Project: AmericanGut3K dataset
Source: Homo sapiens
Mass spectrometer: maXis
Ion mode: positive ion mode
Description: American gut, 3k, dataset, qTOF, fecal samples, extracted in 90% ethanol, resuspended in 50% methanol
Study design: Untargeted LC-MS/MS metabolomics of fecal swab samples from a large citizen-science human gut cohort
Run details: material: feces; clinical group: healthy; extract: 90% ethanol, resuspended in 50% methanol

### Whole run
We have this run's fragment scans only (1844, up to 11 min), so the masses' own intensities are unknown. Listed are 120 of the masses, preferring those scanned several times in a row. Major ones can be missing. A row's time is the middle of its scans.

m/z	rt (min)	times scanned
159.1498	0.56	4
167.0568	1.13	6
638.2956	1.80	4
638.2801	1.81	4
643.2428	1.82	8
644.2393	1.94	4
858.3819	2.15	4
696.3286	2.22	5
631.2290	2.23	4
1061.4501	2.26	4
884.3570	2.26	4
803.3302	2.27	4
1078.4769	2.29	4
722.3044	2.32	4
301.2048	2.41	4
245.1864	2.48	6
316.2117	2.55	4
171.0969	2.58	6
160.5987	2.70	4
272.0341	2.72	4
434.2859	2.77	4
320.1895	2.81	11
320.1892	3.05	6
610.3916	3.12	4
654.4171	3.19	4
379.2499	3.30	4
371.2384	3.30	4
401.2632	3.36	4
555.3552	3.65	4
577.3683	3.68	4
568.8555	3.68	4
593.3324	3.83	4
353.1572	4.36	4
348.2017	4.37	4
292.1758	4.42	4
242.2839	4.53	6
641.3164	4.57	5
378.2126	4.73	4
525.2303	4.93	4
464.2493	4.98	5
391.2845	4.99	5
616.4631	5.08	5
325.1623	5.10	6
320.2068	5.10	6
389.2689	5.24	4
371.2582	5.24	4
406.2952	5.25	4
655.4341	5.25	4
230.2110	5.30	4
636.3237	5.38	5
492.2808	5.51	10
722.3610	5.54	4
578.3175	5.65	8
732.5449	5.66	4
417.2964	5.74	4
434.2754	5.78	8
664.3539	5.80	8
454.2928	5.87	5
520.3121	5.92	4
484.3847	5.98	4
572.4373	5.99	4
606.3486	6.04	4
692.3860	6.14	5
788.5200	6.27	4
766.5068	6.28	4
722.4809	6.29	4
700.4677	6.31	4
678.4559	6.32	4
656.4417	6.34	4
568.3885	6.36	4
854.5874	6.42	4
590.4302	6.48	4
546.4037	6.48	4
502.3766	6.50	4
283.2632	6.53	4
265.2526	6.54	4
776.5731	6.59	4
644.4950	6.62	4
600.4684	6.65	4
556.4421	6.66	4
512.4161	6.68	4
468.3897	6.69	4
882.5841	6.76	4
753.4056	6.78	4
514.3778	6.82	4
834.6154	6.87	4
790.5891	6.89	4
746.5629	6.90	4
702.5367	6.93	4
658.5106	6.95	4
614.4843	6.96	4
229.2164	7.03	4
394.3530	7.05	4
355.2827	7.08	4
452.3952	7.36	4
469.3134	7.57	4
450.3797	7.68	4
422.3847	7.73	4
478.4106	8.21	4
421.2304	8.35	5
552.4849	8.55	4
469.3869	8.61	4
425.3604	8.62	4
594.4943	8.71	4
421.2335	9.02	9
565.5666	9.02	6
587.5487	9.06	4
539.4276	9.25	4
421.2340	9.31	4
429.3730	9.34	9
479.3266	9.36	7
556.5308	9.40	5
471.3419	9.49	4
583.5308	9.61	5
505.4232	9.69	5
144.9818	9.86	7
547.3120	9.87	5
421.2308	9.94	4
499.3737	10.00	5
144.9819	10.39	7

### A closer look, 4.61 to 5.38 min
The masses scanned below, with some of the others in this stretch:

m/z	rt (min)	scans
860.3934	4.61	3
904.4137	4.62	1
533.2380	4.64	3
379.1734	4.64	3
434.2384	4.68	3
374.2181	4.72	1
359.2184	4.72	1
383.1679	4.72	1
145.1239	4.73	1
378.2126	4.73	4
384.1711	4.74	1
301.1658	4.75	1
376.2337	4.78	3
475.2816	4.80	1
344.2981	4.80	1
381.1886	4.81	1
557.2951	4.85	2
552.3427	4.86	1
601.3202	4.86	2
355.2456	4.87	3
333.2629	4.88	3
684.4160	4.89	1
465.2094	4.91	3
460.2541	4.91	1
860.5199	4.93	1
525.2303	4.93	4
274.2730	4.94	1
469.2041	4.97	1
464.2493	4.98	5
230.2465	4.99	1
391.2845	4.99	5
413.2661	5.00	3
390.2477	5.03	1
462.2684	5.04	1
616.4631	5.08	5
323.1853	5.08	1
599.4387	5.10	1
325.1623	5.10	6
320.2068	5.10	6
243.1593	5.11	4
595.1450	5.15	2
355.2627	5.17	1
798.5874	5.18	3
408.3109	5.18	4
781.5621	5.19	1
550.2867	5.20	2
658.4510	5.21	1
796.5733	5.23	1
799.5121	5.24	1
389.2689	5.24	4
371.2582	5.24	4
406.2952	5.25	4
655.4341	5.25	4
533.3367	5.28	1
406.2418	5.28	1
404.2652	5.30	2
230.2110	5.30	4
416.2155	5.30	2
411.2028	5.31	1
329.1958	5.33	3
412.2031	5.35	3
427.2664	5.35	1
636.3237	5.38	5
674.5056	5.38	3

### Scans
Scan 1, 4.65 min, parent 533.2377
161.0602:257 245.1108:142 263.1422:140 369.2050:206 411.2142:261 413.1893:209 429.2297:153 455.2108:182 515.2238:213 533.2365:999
Best ion formula, uncertain: C28H37O10+. Estimated probability 0.77.
Peak assignments:
  161.0602 = C10H9O2+
  263.1422 = C19H19O+
  369.2050 = C23H29O4+
  411.2142 = C25H31O5+
  515.2238 = C28H35O9+ (loss of H2O)
  533.2365 = C28H37O10+ (precursor)

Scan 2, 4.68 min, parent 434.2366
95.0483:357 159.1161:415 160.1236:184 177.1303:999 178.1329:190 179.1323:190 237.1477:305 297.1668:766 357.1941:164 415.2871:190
Best ion formula, uncertain: C20H36NO9+. A better scan would help confirm this.

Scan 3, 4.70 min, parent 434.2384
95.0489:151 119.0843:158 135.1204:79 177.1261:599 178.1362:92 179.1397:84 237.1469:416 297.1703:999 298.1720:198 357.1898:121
C20H36NO9+; most likely C20H32O9 as [M+NH4]+. No structure assigned. Estimated probability 0.93.
Peak assignments:
  95.0489 = C6H7O+
  119.0843 = C9H11+
  177.1261 = C12H17O+
  237.1469 = C14H21O3+
  297.1703 = C16H25O5+
  357.1898 = C18H29O7+ (loss of C2H7NO2)

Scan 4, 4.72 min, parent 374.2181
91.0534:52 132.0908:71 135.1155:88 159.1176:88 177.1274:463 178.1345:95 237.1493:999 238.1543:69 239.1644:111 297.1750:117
C18H32NO7+; most likely C18H28O7 as [M+NH4]+. No structure assigned. Estimated probability 0.92.
Peak assignments:
  91.0534 = C7H7+
  135.1155 = C10H15+
  177.1274 = C12H17O+
  237.1493 = C14H21O3+
  239.1644 = C14H23O3+

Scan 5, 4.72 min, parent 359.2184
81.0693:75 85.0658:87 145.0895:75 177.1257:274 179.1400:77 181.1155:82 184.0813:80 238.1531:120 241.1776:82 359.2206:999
Best ion formula, uncertain: C20H32NaO4+.

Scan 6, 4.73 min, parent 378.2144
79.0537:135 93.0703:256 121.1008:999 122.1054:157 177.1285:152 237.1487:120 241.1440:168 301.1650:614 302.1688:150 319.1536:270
C17H32NO8+; most likely C17H28O8 as [M+NH4]+. No structure assigned. Estimated probability 0.95.
Peak assignments:
  79.0537 = C6H7+
  93.0703 = C7H9+
  121.1008 = C9H13+
  237.1487 = C14H21O3+
  241.1440 = C13H21O4+
  301.1650 = C15H25O6+ (loss of C2H7NO2)
Ranked candidates for C17H28O8 [M+NH4]+:
  [5-acetyloxy-3,3-bis(2-acetyloxyethyl)pentyl] acetate, CC(=O)OCCC(CCOC(C)=O)(CCOC(C)=O)CCOC(C)=O 14%
  4,6,8-triacetyloxynonan-2-yl acetate, CC(=O)OC(C)CC(CC(CC(C)OC(C)=O)OC(C)=O)OC(C)=O 11%
  [(2R,3R,4R,5S)-3,4,5-triacetyloxynonan-2-yl] acetate, CCCCC(OC(C)=O)C(OC(C)=O)C(OC(C)=O)C(C)OC(C)=O 6%
  CC(=O)OCC(CCCCCC(COC(C)=O)OC(C)=O)OC(C)=O (in silico) 3%
  none of these 66%

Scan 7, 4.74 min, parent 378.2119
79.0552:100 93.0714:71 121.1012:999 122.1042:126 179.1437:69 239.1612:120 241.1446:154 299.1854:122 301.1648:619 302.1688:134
C17H32NO8+; most likely C17H28O8 as [M+NH4]+. No structure assigned. Estimated probability 0.95.
Peak assignments:
  121.1012 = C9H13+
  179.1437 = C12H19O+
  241.1446 = C16H19NO+•
  299.1854 = C16H27O5+ (loss of CH5NO3)
  301.1648 = C15H25O6+ (loss of C2H7NO2)
Ranked candidates for C17H28O8 [M+NH4]+:
  [5-acetyloxy-3,3-bis(2-acetyloxyethyl)pentyl] acetate, CC(=O)OCCC(CCOC(C)=O)(CCOC(C)=O)CCOC(C)=O 14%
  4,6,8-triacetyloxynonan-2-yl acetate, CC(=O)OC(C)CC(CC(CC(C)OC(C)=O)OC(C)=O)OC(C)=O 11%
  [(2R,3R,4R,5S)-3,4,5-triacetyloxynonan-2-yl] acetate, CCCCC(OC(C)=O)C(OC(C)=O)C(OC(C)=O)C(C)OC(C)=O 6%
  CC(=O)OCC(CCCCCC(COC(C)=O)OC(C)=O)OC(C)=O (in silico) 3%
  none of these 66%

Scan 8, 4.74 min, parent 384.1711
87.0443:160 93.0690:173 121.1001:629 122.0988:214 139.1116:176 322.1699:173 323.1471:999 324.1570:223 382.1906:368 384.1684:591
Best ion formula, uncertain: C17H28NaO8+. The selected precursor is its M+1 isotope peak. Estimated probability 0.67.

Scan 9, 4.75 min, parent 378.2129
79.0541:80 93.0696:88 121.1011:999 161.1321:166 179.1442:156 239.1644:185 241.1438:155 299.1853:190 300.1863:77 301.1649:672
C17H32NO8+; most likely C17H28O8 as [M+NH4]+. No structure assigned. Estimated probability 0.96.
Peak assignments:
  79.0541 = C6H7+
  93.0696 = C7H9+
  121.1011 = C9H13+
  161.1321 = C12H17+
  239.1644 = C14H23O3+
  241.1438 = C13H21O4+
  299.1853 = C16H27O5+ (loss of CH5NO3)
  301.1649 = C15H25O6+ (loss of C2H7NO2)
Ranked candidates for C17H28O8 [M+NH4]+:
  [5-acetyloxy-3,3-bis(2-acetyloxyethyl)pentyl] acetate, CC(=O)OCCC(CCOC(C)=O)(CCOC(C)=O)CCOC(C)=O 14%
  4,6,8-triacetyloxynonan-2-yl acetate, CC(=O)OC(C)CC(CC(CC(C)OC(C)=O)OC(C)=O)OC(C)=O 11%
  [(2R,3R,4R,5S)-3,4,5-triacetyloxynonan-2-yl] acetate, CCCCC(OC(C)=O)C(OC(C)=O)C(OC(C)=O)C(C)OC(C)=O 6%
  CC(=O)OCC(CCCCCC(COC(C)=O)OC(C)=O)OC(C)=O (in silico) 3%
  none of these 66%

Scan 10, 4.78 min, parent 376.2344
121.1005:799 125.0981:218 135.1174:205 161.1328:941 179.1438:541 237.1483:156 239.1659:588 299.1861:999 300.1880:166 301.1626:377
Composition C18H34NO7+; not identified further. Estimated probability 0.99.
Peak assignments:
  121.1005 = C9H13+
  135.1174 = C10H15+
  161.1328 = C12H17+
  179.1438 = C12H19O+
  239.1659 = C17H21N+•
  299.1861 = C16H27O5+ (loss of C2H7NO2)
  301.1626 = C15H25O6+ (loss of C3H9NO)

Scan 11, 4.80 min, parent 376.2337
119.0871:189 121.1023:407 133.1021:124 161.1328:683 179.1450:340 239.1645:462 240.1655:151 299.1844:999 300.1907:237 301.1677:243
C18H34NO7+; most likely C18H30O7 as [M+NH4]+. No structure assigned. Estimated probability 0.95.
Peak assignments:
  161.1328 = C12H17+
  239.1645 = C14H23O3+
  299.1844 = C16H27O5+ (loss of C2H7NO2)

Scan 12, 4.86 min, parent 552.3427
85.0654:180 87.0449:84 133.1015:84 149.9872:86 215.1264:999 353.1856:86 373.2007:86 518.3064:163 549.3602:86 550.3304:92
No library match. Formula: undetermined. By mass alone: 87.0449 C4H7O2+, 85.0654 C5H9O+.

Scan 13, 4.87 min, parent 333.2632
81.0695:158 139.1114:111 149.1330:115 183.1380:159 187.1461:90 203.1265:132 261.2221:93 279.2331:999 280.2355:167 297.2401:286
C18H37O5+; most likely C18H36O5 as [M+H]+. No structure assigned. Estimated probability 0.95.
Peak assignments:
  81.0695 = C6H9+
  139.1114 = C9H15O+
  149.1330 = C11H17+
  183.1380 = C11H19O2+
  203.1265 = C10H19O4+
  261.2221 = C18H29O+
  279.2331 = C18H31O2+ (loss of 3 H2O)
  297.2401 = C18H33O3+ (loss of 2 H2O)
Ranked candidates for C18H36O5 [M+H]+:
  10,11,12-trihydroxyoctadecanoic acid, CCCCCCC(O)C(O)C(O)CCCCCCCCC(=O)O 9%
  9,11,12-trihydroxyoctadecanoic acid, CCCCCCC(O)C(O)CC(O)CCCCCCCC(=O)O 4%
  9,10,12-trihydroxyoctadecanoic acid, CCCCCCC(O)CC(O)C(O)CCCCCCCC(=O)O 4%
  Isophloionolic acid, O=C(O)CCCCCCCC(O)C(O)CCCCCCCCO 3%
  none of these 80%

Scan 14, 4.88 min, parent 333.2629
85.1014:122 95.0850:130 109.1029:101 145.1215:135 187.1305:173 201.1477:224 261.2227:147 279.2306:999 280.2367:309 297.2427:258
C18H37O5+; most likely C18H36O5 as [M+H]+. No structure assigned. Estimated probability 0.96.
Peak assignments:
  85.1014 = C6H13+
  95.0850 = C7H11+
  145.1215 = C8H17O2+
  201.1477 = C11H21O3+
  279.2306 = C18H31O2+ (loss of 3 H2O)
  297.2427 = C18H33O3+ (loss of 2 H2O)
Ranked candidates for C18H36O5 [M+H]+:
  10,11,12-trihydroxyoctadecanoic acid, CCCCCCC(O)C(O)C(O)CCCCCCCCC(=O)O 9%
  9,11,12-trihydroxyoctadecanoic acid, CCCCCCC(O)C(O)CC(O)CCCCCCCC(=O)O 4%
  9,10,12-trihydroxyoctadecanoic acid, CCCCCCC(O)CC(O)C(O)CCCCCCCC(=O)O 4%
  Isophloionolic acid, O=C(O)CCCCCCCC(O)C(O)CCCCCCCCO 3%
  none of these 80%

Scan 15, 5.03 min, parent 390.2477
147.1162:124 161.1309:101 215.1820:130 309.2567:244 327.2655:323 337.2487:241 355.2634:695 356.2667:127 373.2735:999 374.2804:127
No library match. Formula: undetermined. By mass alone: 147.1162 C11H15+.

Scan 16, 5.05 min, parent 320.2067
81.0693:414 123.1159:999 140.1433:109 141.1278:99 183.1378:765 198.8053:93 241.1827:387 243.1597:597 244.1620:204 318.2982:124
C15H30NO6+; most likely C15H26O6 as [M+NH4]+. No structure assigned. Estimated probability 0.93.
Peak assignments:
  81.0693 = C6H9+
  123.1159 = C9H15+
  141.1278 = C9H17O+
  183.1378 = C11H19O2+
  243.1597 = C13H23O4+ (loss of C2H7NO2)

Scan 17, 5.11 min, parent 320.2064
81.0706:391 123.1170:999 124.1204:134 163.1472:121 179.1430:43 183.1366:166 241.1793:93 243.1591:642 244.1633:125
C15H30NO6+; most likely C15H26O6 as [M+NH4]+. No structure assigned. Estimated probability 0.98.
Peak assignments:
  81.0706 = C6H9+
  123.1170 = C9H15+
  163.1472 = C12H19+
  179.1430 = C12H19O+
  183.1366 = C11H19O2+
  241.1793 = C14H25O3+ (loss of CH5NO3)
  243.1591 = C13H23O4+ (loss of C2H7NO2)

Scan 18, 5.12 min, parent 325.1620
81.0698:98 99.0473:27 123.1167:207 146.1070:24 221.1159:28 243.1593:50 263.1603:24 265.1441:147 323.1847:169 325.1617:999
Elutes with scan 16, and together they fit one molecule, C15H26O6, as [M+NH4]+ there and [M+Na]+ here. The ion is then C15H26NaO6+.
Peak assignments:
  81.0698 = C6H9+
  123.1167 = C9H15+
  221.1159 = C13H17O3+
  243.1593 = C13H23O4+ (loss of C2H3NaO2)
  263.1603 = C14H24NaO3+ (loss of CH2O3)
  265.1441 = C15H21O4+
  325.1617 = C15H26NaO6+ (precursor)
Ranked candidates for C15H26O6 [M+Na]+:
  2,2-bis(acetyloxymethyl)heptyl acetate, CCCCCC(COC(C)=O)(COC(C)=O)COC(C)=O 8%
  (3,6-diacetyloxy-2,4-dimethylheptyl) acetate, CC(=O)OCC(C)C(OC(C)=O)C(C)CC(C)OC(C)=O 8%
  none of these 84%

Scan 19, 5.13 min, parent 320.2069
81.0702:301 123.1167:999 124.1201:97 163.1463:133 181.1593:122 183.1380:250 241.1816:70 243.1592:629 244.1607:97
C15H30NO6+; most likely C15H26O6 as [M+NH4]+. No structure assigned. Estimated probability 0.98.
Peak assignments:
  81.0702 = C6H9+
  123.1167 = C9H15+
  181.1593 = C12H21O+
  183.1380 = C11H19O2+
  243.1592 = C13H23O4+ (loss of C2H7NO2)

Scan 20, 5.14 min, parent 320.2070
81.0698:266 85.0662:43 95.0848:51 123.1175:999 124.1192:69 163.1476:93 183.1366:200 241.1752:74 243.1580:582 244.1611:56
C15H30NO6+; most likely C15H26O6 as [M+NH4]+. No structure assigned. Estimated probability 0.99.
Peak assignments:
  81.0698 = C6H9+
  95.0848 = C7H11+
  123.1175 = C9H15+
  163.1476 = C12H19+
  183.1366 = C11H19O2+
  243.1580 = C13H23O4+ (loss of C2H7NO2)

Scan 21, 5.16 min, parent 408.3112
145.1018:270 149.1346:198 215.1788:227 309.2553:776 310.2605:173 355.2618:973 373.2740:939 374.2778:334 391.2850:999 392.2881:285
Composition C24H42NO4+; not identified further. Estimated probability 1.00. Class: Steroids and steroid derivatives.
Peak assignments:
  145.1018 = C11H13+
  215.1788 = C16H23+
  309.2553 = C23H33+
  355.2618 = C24H35O2+ (loss of 2 H2O + NH3)
  373.2740 = C24H37O3+ (loss of H2O + NH3)
  391.2850 = C24H39O4+ (loss of NH3)

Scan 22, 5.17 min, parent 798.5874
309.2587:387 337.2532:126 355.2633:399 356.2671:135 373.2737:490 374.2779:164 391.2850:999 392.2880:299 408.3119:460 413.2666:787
Composition C48H80NO8+; not identified further. This ion alone may not settle the call. Estimated probability 0.93.
Peak assignments:
  309.2587 = C23H33+
  337.2532 = C24H33O+
  355.2633 = C24H35O2+
  373.2737 = C24H37O3+
  391.2850 = C24H39O4+
  408.3119 = C24H42NO4+
  413.2666 = C26H37O4+

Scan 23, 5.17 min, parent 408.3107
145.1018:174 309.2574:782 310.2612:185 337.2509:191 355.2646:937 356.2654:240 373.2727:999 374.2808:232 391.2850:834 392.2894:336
Composition C24H42NO4+; not identified further. Estimated probability 1.00.
Peak assignments:
  145.1018 = C11H13+
  309.2574 = C23H33+
  337.2509 = C24H33O+
  355.2646 = C24H35O2+ (loss of 2 H2O + NH3)
  373.2727 = C24H37O3+ (loss of H2O + NH3)
  374.2808 = C24H38O3+•
  391.2850 = C24H39O4+ (loss of NH3)

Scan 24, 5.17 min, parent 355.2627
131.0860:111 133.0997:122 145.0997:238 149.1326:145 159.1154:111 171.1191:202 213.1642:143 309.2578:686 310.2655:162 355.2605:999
Composition C24H35O2+; not identified further. Estimated probability 0.98.
Peak assignments:
  131.0860 = C10H11+
  149.1326 = C11H17+
  159.1154 = C12H15+
  213.1642 = C16H21+
  309.2578 = C23H33+ (loss of CH2O2)
  310.2655 = C23H34+•
  355.2605 = C24H35O2+ (precursor)

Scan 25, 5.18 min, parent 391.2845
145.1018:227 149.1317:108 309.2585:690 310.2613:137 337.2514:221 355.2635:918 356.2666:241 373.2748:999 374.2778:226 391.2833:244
12-Ketolithocholic acid, C24H38O4, [M+H]+, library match (level 2). SMILES CC(CCC(=O)O)C1CCC2C3CCC4CC(O)CCC4(C)C3CC(=O)C12C.
Peak assignments:
  145.1018 = C11H13+
  149.1317 = C11H17+
  309.2585 = C23H33+
  337.2514 = C24H33O+ (loss of 3 H2O)
  355.2635 = C24H35O2+ (loss of 2 H2O)
  373.2748 = C24H37O3+ (loss of H2O)
  391.2833 = C24H39O4+ (precursor)

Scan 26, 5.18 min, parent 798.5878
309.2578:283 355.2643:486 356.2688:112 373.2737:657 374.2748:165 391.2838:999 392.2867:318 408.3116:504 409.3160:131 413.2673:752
Composition C48H80NO8+; not identified further. This ion alone may not settle the call. Estimated probability 0.92.
Peak assignments:
  309.2578 = C23H33+
  355.2643 = C24H35O2+
  373.2737 = C24H37O3+
  391.2838 = C24H39O4+
  408.3116 = C24H42NO4+
  413.2673 = C26H37O4+

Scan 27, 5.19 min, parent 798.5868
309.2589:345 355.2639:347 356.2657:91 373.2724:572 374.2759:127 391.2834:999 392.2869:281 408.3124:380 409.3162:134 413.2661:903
Composition C48H80NO8+; not identified further. This ion alone may not settle the call. Estimated probability 0.94.
Peak assignments:
  309.2589 = C23H33+
  355.2639 = C24H35O2+
  373.2724 = C24H37O3+
  391.2834 = C24H39O4+
  408.3124 = C24H42NO4+
  413.2661 = C26H37O4+

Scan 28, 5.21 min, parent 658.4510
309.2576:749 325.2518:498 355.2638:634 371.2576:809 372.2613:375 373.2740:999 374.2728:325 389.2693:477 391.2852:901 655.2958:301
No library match. Formula: undetermined.

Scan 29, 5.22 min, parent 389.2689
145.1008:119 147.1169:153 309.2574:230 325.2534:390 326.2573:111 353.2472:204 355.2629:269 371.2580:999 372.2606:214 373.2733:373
Composition C24H37O4+; not identified further. Estimated probability 1.00. Class: Steroids and steroid derivatives.
Peak assignments:
  145.1008 = C11H13+
  147.1169 = C11H15+
  309.2574 = C23H33+ (loss of CH4O4)
  325.2534 = C23H33O+ (loss of CH2O2 + H2O)
  353.2472 = C24H33O2+ (loss of 2 H2O)
  371.2580 = C24H35O3+ (loss of H2O)

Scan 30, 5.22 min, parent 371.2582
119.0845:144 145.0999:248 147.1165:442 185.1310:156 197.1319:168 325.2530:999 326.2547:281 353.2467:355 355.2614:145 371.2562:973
Composition C24H35O3+; not identified further. Estimated probability 1.00. Class: Steroids and steroid derivatives. Possibly formed in the source.
Peak assignments:
  119.0845 = C9H11+
  145.0999 = C11H13+
  147.1165 = C11H15+
  185.1310 = C14H17+
  197.1319 = C15H17+
  325.2530 = C23H33O+ (loss of CH2O2)
  353.2467 = C24H33O2+ (loss of H2O)
  371.2562 = C24H35O3+ (precursor)

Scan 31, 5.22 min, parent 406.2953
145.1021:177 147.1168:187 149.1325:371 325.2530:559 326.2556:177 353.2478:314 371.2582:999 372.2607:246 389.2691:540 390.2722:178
C24H40NO4+; most likely C24H36O4 as [M+NH4]+. No structure assigned. Estimated probability 0.97.
Peak assignments:
  147.1168 = C11H15+
  149.1325 = C11H17+
  325.2530 = C23H33O+
  353.2478 = C24H33O2+ (loss of 2 H2O + NH3)
  371.2582 = C24H35O3+ (loss of H2O + NH3)
  389.2691 = C24H37O4+ (loss of NH3)
Ranked candidates for C24H36O4 [M+NH4]+:
  3,12-Diketocholanic acid, CC(CCC(=O)O)C1CCC2C3CCC4CC(=O)CCC4(C)C3CC(=O)C12C 40%
  3,7-Diketocholanic acid, CC(CCC(=O)O)C1CCC2C3C(=O)CC4CC(=O)CCC4(C)C3CCC12C 3%
  none of these 57%

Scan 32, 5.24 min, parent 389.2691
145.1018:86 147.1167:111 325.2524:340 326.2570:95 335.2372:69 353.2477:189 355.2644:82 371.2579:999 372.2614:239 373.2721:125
Comes out with scan 31, and the two masses fit one molecule, C24H36O4, as [M+NH4]+ there and [M+H]+ here. So this ion is probably C24H37O4+.
Peak assignments:
  145.1018 = C11H13+
  147.1167 = C11H15+
  325.2524 = C23H33O+ (loss of CH2O2 + H2O)
  335.2372 = C24H31O+ (loss of 3 H2O)
  353.2477 = C24H33O2+ (loss of 2 H2O)
  371.2579 = C24H35O3+ (loss of H2O)

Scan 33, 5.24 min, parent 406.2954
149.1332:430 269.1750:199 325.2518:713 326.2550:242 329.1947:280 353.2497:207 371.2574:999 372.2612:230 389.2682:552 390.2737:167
C24H40NO4+; most likely C24H36O4 as [M+NH4]+. No structure assigned. Estimated probability 0.96.
Peak assignments:
  149.1332 = C11H17+
  269.1750 = C15H25O4+
  325.2518 = C23H33O+
  371.2574 = C24H35O3+ (loss of H2O + NH3)
  389.2682 = C24H37O4+ (loss of NH3)
Ranked candidates for C24H36O4 [M+NH4]+:
  3,12-Diketocholanic acid, CC(CCC(=O)O)C1CCC2C3CCC4CC(=O)CCC4(C)C3CC(=O)C12C 40%
  3,7-Diketocholanic acid, CC(CCC(=O)O)C1CCC2C3C(=O)CC4CC(=O)CCC4(C)C3CCC12C 3%
  none of these 57%

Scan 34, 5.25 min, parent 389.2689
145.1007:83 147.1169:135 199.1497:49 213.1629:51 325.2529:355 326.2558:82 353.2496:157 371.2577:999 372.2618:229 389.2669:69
Elutes with scan 31, and the two masses fit one molecule, C24H36O4, as [M+NH4]+ there and [M+H]+ here. The ion is then C24H37O4+.
Peak assignments:
  145.1007 = C11H13+
  147.1169 = C11H15+
  213.1629 = C16H21+
  325.2529 = C23H33O+ (loss of CH2O2 + H2O)
  371.2577 = C24H35O3+ (loss of H2O)
  389.2669 = C24H37O4+ (precursor)

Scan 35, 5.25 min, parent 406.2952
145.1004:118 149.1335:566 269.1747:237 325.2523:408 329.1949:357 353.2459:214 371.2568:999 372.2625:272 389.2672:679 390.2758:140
C24H40NO4+; most likely C24H36O4 as [M+NH4]+. No structure assigned. Estimated probability 0.96.
Peak assignments:
  145.1004 = C11H13+
  269.1747 = C15H25O4+
  325.2523 = C23H33O+
  353.2459 = C24H33O2+ (loss of 2 H2O + NH3)
  371.2568 = C24H35O3+ (loss of H2O + NH3)
  389.2672 = C24H37O4+ (loss of NH3)
  390.2758 = C24H38O4+•
Ranked candidates for C24H36O4 [M+NH4]+:
  3,12-Diketocholanic acid, CC(CCC(=O)O)C1CCC2C3CCC4CC(=O)CCC4(C)C3CC(=O)C12C 40%
  3,7-Diketocholanic acid, CC(CCC(=O)O)C1CCC2C3C(=O)CC4CC(=O)CCC4(C)C3CCC12C 3%
  none of these 57%

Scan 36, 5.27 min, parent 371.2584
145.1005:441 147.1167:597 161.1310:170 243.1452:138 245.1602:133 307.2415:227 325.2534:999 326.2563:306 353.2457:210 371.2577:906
Elutes with scan 31, and together they fit one molecule, C24H36O4, as [M+NH4]+ there and [M+H-H2O]+ here. So this ion is probably C24H35O3+.
Peak assignments:
  145.1005 = C11H13+
  147.1167 = C11H15+
  307.2415 = C23H31+ (loss of CH2O2 + H2O)
  325.2534 = C23H33O+ (loss of CH2O2)
  353.2457 = C24H33O2+ (loss of H2O)
  371.2577 = C24H35O3+ (precursor)

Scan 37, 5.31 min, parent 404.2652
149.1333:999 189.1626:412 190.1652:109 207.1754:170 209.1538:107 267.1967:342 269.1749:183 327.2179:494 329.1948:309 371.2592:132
C20H38NO7+; most likely C20H34O7 as [M+NH4]+. No structure assigned. Estimated probability 0.97.
Peak assignments:
  189.1626 = C14H21+
  209.1538 = C13H21O2+
  267.1967 = C16H27O3+
  269.1749 = C15H25O4+
  327.2179 = C18H31O5+ (loss of C2H7NO2)
  329.1948 = C17H29O6+ (loss of C3H9NO)

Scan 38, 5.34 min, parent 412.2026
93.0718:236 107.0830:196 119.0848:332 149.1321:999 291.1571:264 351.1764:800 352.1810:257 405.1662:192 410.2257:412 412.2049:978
C19H32NaO8+; most likely C19H32O8 as [M+Na]+. No structure assigned. The selected precursor is its M+1 isotope peak. Estimated probability 0.71.

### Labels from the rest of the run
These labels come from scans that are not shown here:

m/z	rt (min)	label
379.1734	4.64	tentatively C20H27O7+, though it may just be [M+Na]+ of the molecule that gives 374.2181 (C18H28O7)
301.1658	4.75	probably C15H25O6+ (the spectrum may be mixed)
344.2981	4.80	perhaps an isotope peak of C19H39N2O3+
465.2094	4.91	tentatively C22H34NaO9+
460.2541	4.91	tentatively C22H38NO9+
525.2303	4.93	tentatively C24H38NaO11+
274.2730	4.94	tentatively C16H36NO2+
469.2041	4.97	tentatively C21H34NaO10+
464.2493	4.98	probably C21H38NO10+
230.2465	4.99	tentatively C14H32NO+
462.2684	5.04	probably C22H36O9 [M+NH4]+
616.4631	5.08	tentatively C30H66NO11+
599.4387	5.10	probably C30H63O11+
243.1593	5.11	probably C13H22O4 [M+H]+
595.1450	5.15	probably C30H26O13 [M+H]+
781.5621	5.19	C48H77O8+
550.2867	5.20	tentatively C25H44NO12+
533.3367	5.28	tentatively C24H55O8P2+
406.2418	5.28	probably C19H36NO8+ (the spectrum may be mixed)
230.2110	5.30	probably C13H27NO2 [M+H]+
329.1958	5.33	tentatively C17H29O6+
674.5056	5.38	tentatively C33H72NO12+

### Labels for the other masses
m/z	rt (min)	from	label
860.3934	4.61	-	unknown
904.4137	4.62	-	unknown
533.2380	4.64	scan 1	tentatively C28H37O10+
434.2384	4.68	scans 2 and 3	probably C20H32O9 [M+NH4]+
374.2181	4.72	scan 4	probably C18H28O7 [M+NH4]+
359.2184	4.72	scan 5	tentatively C20H32NaO4+
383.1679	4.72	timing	probably [M+Na]+ of the molecule that gives 378.2126 (C17H28O8)
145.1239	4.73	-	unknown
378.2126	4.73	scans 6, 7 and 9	probably C17H28O8 [M+NH4]+
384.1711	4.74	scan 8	perhaps an isotope peak of C17H28NaO8+
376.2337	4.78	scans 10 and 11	probably C18H30O7 [M+NH4]+
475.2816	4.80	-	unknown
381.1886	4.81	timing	probably [M+Na]+ of the molecule that gives 376.2337 (C18H30O7)
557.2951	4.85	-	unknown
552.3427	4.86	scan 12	unknown
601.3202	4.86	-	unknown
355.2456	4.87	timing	probably [M+Na]+ of the molecule that gives 333.2629 (C18H36O5)
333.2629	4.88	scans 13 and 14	probably C18H36O5 [M+H]+
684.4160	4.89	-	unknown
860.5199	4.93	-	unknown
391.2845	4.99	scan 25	putatively 12-Ketolithocholic acid, C24H38O4 [M+H]+
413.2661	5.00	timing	probably [M+Na]+ of the molecule that gives 391.2845 (putatively 12-Ketolithocholic acid)
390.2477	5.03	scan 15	unknown
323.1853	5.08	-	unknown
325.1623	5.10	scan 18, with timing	probably [M+Na]+ of the molecule that gives 320.2068 (C15H26O6)
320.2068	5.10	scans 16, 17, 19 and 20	probably C15H26O6 [M+NH4]+
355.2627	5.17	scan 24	C24H35O2+
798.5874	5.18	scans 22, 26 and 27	probably C48H80NO8+
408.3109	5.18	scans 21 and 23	C24H42NO4+
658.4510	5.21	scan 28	unknown
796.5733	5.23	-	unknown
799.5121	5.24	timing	probably [2M+Na]+ of the molecule that gives 406.2952 (C24H36O4)
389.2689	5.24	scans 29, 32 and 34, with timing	probably [M+H]+ of the molecule that gives 406.2952 (C24H36O4)
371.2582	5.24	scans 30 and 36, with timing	probably [M+H-H2O]+ of the molecule that gives 406.2952 (C24H36O4)
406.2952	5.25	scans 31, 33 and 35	probably C24H36O4 [M+NH4]+
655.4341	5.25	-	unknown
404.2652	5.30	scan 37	probably C20H34O7 [M+NH4]+
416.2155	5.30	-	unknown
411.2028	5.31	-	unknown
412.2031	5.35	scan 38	perhaps an isotope peak of C19H32NaO8+
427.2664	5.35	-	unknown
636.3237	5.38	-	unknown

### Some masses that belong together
- At 4.73 min, 2 masses probably come from one molecule, C17H28O8: 378.2126 [M+NH4]+ and 383.1679 [M+Na]+.
- At 4.78 min, 2 masses probably come from one molecule, C18H30O7: 376.2337 [M+NH4]+ and 381.1886 [M+Na]+.
- At 4.88 min, 2 masses probably come from one molecule, C18H36O5: 333.2629 [M+H]+ and 355.2456 [M+Na]+.
- At 4.99 min, 2 masses probably come from one molecule, putatively 12-Ketolithocholic acid (C24H38O4): 391.2845 [M+H]+ and 413.2661 [M+Na]+.
- At 5.10 min, 2 masses probably come from one molecule, C15H26O6: 320.2068 [M+NH4]+ and 325.1623 [M+Na]+.
- At 5.25 min, 4 masses probably come from one molecule, C24H36O4: 406.2952 [M+NH4]+, 389.2689 [M+H]+, 371.2582 [M+H-H2O]+ and 799.5121 [2M+Na]+.